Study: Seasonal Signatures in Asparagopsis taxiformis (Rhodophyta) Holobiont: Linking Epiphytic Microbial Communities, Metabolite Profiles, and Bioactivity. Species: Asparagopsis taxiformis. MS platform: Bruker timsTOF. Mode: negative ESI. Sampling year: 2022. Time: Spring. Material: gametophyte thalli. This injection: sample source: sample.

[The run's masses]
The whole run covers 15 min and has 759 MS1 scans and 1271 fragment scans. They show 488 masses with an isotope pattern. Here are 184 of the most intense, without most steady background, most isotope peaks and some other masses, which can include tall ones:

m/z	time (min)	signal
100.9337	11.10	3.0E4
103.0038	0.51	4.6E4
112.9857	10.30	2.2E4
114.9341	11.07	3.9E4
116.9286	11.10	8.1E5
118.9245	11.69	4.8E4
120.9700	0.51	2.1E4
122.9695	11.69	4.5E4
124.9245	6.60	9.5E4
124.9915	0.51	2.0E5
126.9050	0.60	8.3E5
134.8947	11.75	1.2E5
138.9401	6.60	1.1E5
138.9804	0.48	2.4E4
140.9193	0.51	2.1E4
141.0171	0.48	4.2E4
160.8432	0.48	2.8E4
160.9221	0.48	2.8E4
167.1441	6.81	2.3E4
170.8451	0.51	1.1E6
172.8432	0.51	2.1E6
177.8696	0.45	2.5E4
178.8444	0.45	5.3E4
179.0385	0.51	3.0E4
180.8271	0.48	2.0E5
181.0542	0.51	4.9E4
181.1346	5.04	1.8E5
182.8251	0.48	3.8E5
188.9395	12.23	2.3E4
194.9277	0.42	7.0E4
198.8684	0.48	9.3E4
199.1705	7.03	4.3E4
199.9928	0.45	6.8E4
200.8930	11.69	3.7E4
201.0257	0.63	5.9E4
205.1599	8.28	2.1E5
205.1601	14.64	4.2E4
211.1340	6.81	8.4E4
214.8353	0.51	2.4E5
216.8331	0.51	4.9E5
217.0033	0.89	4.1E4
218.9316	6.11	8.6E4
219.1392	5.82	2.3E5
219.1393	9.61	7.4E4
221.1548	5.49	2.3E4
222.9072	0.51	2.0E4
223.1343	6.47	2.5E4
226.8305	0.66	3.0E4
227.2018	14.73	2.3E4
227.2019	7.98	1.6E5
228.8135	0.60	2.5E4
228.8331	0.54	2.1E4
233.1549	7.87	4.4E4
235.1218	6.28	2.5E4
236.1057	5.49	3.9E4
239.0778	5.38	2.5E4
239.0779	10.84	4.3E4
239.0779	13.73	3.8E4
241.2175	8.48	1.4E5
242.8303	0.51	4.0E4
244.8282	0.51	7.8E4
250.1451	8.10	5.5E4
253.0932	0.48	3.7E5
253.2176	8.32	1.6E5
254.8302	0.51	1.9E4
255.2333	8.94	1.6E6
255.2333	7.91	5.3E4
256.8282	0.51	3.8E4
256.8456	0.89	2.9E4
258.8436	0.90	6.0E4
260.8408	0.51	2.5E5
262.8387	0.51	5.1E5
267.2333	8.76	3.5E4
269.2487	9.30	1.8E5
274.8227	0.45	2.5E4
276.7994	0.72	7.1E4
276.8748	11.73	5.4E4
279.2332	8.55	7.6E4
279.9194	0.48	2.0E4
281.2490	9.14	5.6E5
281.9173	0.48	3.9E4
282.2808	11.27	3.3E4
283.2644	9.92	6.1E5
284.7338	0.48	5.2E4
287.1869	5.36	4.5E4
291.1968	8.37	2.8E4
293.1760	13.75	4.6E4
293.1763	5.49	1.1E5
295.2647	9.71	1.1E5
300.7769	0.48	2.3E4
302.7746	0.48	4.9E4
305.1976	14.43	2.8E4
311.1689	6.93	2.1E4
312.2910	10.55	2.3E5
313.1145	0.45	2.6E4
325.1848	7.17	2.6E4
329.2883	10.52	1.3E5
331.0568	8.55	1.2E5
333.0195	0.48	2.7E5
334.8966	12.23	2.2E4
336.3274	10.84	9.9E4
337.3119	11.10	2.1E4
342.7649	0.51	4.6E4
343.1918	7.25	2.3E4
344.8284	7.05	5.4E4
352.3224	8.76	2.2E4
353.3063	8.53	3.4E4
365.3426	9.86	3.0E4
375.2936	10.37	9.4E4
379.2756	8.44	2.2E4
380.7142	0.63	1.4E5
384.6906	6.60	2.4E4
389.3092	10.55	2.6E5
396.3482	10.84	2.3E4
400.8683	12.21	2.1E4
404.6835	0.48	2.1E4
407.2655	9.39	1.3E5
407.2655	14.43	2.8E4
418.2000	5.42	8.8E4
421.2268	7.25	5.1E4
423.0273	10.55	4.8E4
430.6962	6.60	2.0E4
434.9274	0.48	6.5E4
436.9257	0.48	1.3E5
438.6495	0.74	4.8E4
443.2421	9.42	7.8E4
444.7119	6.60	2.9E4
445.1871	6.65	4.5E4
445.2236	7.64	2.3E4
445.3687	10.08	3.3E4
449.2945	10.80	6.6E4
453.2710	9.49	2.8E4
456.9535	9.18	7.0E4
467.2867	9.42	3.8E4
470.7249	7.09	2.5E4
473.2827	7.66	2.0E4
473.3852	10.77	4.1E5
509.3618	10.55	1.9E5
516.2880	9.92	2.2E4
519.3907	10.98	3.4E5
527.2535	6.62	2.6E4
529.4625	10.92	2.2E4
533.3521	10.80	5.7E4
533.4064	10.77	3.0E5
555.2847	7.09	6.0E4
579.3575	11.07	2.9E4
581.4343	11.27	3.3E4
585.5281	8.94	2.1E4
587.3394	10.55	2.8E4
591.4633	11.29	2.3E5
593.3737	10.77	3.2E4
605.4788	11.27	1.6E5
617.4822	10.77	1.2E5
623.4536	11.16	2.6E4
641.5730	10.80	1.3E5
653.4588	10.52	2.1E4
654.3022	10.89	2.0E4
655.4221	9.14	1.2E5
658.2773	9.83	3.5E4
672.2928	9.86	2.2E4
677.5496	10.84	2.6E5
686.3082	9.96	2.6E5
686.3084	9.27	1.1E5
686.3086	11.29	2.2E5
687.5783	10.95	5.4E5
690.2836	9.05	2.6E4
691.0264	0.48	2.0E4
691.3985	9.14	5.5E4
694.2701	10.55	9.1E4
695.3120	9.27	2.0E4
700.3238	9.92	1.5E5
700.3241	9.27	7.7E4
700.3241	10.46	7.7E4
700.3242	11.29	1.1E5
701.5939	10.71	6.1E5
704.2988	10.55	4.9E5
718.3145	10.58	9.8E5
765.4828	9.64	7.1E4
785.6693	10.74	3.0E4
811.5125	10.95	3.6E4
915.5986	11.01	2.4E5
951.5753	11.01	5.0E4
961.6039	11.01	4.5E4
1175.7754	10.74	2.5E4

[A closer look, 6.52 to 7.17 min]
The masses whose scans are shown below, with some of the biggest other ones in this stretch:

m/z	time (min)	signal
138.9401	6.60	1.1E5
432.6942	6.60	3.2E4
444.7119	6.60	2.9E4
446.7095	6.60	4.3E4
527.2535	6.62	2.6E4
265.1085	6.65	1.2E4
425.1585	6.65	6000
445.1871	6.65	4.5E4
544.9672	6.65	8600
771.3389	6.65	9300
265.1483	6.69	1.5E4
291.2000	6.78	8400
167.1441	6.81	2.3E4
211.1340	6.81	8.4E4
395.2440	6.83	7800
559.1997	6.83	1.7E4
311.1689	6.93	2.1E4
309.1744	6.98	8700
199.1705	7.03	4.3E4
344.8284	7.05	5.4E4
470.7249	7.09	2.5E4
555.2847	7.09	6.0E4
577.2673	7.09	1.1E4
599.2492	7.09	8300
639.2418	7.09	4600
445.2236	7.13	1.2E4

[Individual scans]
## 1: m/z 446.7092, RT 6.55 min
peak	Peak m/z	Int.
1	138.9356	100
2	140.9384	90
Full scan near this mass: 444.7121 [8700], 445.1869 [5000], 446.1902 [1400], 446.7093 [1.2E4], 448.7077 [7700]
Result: Likely inorganic or metal-containing ion. This scan alone may not settle the call. Estimated probability 0.78.

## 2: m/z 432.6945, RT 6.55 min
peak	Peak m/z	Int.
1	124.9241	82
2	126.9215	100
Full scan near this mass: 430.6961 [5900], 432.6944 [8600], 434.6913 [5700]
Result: Likely inorganic or metal-containing ion. This scan alone may not settle the call. Estimated probability 0.76.

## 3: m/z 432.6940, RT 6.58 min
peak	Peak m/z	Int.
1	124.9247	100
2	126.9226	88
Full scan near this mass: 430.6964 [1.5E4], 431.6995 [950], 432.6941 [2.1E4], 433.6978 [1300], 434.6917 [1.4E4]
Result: Likely inorganic or metal-containing ion. This scan alone may not settle the call. Estimated probability 0.78.

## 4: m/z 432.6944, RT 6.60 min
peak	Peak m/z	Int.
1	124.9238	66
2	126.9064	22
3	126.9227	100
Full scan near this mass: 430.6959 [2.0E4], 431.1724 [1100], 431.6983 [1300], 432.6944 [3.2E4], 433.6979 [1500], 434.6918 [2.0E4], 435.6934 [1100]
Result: Likely inorganic or metal-containing ion. This scan alone may not settle the call. Estimated probability 0.78.

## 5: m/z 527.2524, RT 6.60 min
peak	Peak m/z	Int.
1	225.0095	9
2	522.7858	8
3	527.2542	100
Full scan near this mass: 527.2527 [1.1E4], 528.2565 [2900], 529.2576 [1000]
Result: Composition C23H43O11S-; not identified further. This scan alone may not settle the call.

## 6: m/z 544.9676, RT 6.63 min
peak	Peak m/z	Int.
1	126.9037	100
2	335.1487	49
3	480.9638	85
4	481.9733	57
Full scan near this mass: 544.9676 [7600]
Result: Likely inorganic or metal-containing ion. This scan alone may not settle the call. Estimated probability 0.78.

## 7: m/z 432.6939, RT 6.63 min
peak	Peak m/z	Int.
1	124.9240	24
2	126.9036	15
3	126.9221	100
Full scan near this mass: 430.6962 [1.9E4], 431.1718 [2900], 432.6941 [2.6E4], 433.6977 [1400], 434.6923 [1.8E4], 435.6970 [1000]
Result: Likely inorganic or metal-containing ion. This scan alone may not settle the call. Estimated probability 0.78.

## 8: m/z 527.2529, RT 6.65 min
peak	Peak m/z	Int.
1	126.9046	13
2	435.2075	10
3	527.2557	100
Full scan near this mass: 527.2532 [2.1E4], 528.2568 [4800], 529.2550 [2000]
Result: Composition C23H43O11S-; not identified further. This scan alone may not settle the call.

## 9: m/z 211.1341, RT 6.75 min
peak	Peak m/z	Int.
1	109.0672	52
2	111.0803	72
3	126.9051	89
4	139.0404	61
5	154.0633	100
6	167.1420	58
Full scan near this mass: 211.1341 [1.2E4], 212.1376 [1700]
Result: Composition C12H19O3-; not identified further. This scan alone may not settle the call.

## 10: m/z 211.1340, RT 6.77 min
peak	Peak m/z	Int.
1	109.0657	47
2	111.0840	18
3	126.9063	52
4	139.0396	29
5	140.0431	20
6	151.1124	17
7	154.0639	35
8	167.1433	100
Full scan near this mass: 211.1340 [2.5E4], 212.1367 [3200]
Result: Composition C12H19O3-; not identified further. This scan alone may not settle the call. Estimated probability 0.93.
Peak assignments:
m/z 109.0657 C7H9O- (C5H10O2 lost)
m/z 139.0396 C7H7O3- (C5H12 lost)
m/z 151.1124 C10H15O- (C2H4O2 lost)
m/z 154.0639 C8H10O3-•
m/z 167.1433 C11H19O- (CO2 lost)

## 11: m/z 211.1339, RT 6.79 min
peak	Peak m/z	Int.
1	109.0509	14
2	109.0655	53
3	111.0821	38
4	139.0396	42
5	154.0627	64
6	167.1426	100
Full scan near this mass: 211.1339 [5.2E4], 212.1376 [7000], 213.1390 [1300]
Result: Likely formula C12H20O3 ([M-H]-, ion C12H19O3-). This scan alone may not settle the call. Estimated probability 0.78.
Peak assignments:
m/z 109.0655 C7H9O- (C5H10O2 lost)
m/z 111.0821 C7H11O- (C5H8O2 lost)
m/z 139.0396 C7H7O3- (C5H12 lost)
m/z 154.0627 C8H10O3-•

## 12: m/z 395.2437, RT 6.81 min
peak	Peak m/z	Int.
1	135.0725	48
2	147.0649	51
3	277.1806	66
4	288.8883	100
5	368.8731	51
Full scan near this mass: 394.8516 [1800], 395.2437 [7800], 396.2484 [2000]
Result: Best ion formula, uncertain: C22H35O6-. Much of the strong signal is not assigned to this ion.

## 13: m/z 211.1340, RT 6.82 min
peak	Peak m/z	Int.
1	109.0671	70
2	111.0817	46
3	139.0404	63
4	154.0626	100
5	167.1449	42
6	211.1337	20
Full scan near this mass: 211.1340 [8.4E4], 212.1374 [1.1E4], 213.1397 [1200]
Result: Likely formula C12H20O3 ([M-H]-, ion C12H19O3-).

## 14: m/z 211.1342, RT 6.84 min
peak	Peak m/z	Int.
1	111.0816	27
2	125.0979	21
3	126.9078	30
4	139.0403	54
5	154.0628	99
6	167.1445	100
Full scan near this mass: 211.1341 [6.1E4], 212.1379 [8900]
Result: Likely formula C12H20O3 ([M-H]-, ion C12H19O3-). Estimated probability 0.96.
Peak assignments:
m/z 111.0816 C7H11O- (C5H8O2 lost)
m/z 125.0979 C8H13O- (C4H6O2 lost)
m/z 139.0403 C7H7O3- (C5H12 lost)
m/z 154.0628 C8H10O3-•
m/z 167.1445 C11H19O- (CO2 lost)
Structure candidates for C12H20O3 [M-H]-, most likely first:
2-tert-butyl-5,5-dimethyl-4-oxohex-2-enoic acid, CC(C)(C)C(=O)C=C(C(=O)O)C(C)(C)C: 6%
3,3-bis(2-methylpropyl)oxolane-2,5-dione, CC(C)CC1(CC(C)C)CC(=O)OC1=O: 6%
3,5-ditert-butyl-5-hydroxyfuran-2-one, CC(C)(C)C1=CC(O)(C(C)(C)C)OC1=O: 6%
3,4-ditert-butyloxolane-2,5-dione, CC(C)(C)C1C(=O)OC(=O)C1C(C)(C)C: 3%
other: 79%

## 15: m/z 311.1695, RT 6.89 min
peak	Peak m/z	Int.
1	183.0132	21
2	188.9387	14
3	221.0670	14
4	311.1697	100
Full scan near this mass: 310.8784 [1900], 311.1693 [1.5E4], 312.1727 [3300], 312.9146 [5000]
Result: Composition C17H27O3S-; not identified further. This scan alone may not settle the call.

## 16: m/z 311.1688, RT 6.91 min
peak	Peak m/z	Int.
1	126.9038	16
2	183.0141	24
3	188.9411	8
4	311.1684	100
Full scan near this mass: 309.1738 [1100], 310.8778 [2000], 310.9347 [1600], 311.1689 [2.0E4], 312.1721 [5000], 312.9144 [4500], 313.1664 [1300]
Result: Composition C17H27O3S-; not identified further. This scan alone may not settle the call.

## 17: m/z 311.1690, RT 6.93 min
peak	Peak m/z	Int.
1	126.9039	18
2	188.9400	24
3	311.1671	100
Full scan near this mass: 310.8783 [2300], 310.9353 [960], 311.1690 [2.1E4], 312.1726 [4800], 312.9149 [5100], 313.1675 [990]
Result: Composition C17H27O3S-; not identified further. This scan alone may not settle the call.

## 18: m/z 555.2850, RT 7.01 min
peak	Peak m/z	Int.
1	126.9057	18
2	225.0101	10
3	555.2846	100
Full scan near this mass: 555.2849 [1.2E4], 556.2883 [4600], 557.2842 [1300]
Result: Composition C25H47O11S-; not identified further. This scan alone may not settle the call.

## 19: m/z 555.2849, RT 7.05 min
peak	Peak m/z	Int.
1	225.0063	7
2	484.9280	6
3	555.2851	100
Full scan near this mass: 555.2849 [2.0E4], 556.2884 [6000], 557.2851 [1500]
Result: Composition C25H47O11S-; not identified further. This scan alone may not settle the call.

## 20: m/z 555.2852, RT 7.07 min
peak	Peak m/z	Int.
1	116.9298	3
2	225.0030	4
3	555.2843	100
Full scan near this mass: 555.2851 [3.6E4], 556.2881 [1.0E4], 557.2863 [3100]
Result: Best ion formula, uncertain: C25H47O11S-. This scan alone may not settle the call.

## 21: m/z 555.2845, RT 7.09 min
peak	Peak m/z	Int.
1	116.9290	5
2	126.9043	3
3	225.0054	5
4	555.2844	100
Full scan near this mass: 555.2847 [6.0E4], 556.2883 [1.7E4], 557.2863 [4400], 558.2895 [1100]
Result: Composition C25H47O11S-; not identified further. This scan alone may not settle the call.

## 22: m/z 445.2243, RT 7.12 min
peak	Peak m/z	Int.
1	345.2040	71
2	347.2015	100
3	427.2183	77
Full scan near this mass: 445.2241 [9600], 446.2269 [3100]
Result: Composition C25H33O7-; not identified further. This scan alone may not settle the call.

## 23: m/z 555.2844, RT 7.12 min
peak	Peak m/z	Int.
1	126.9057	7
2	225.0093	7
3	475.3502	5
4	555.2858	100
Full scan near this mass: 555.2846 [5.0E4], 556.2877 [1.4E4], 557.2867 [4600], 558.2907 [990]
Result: Composition C25H47O11S-; not identified further. This scan alone may not settle the call.

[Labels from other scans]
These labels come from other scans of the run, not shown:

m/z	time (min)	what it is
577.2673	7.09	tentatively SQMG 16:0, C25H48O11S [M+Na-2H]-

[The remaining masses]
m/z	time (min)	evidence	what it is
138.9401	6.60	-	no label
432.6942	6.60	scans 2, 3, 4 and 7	probably an inorganic or metal-containing ion
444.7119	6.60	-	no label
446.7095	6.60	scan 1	probably an inorganic or metal-containing ion
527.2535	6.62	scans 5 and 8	probably C23H43O11S-
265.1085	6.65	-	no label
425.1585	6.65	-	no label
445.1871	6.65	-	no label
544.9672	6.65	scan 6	probably an inorganic or metal-containing ion
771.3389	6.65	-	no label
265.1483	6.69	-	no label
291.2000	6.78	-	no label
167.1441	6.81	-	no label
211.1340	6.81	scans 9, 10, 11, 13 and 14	probably C12H20O3 [M-H]-
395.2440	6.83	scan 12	tentatively C22H35O6- (the spectrum may be mixed)
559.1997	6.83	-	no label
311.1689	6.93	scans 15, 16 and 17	probably C17H27O3S-
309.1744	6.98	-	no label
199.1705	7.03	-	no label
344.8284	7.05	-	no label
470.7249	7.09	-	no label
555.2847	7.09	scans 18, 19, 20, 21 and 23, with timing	probably [M-H]- of the molecule that gives 577.2673 (tentatively SQMG 16:0)
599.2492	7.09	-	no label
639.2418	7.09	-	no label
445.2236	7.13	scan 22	probably C25H33O7-

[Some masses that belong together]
- At 7.09 min, 2 masses probably come from one molecule, tentatively SQMG 16:0 (C25H48O11S): 577.2673 [M+Na-2H]- and 555.2847 [M-H]-.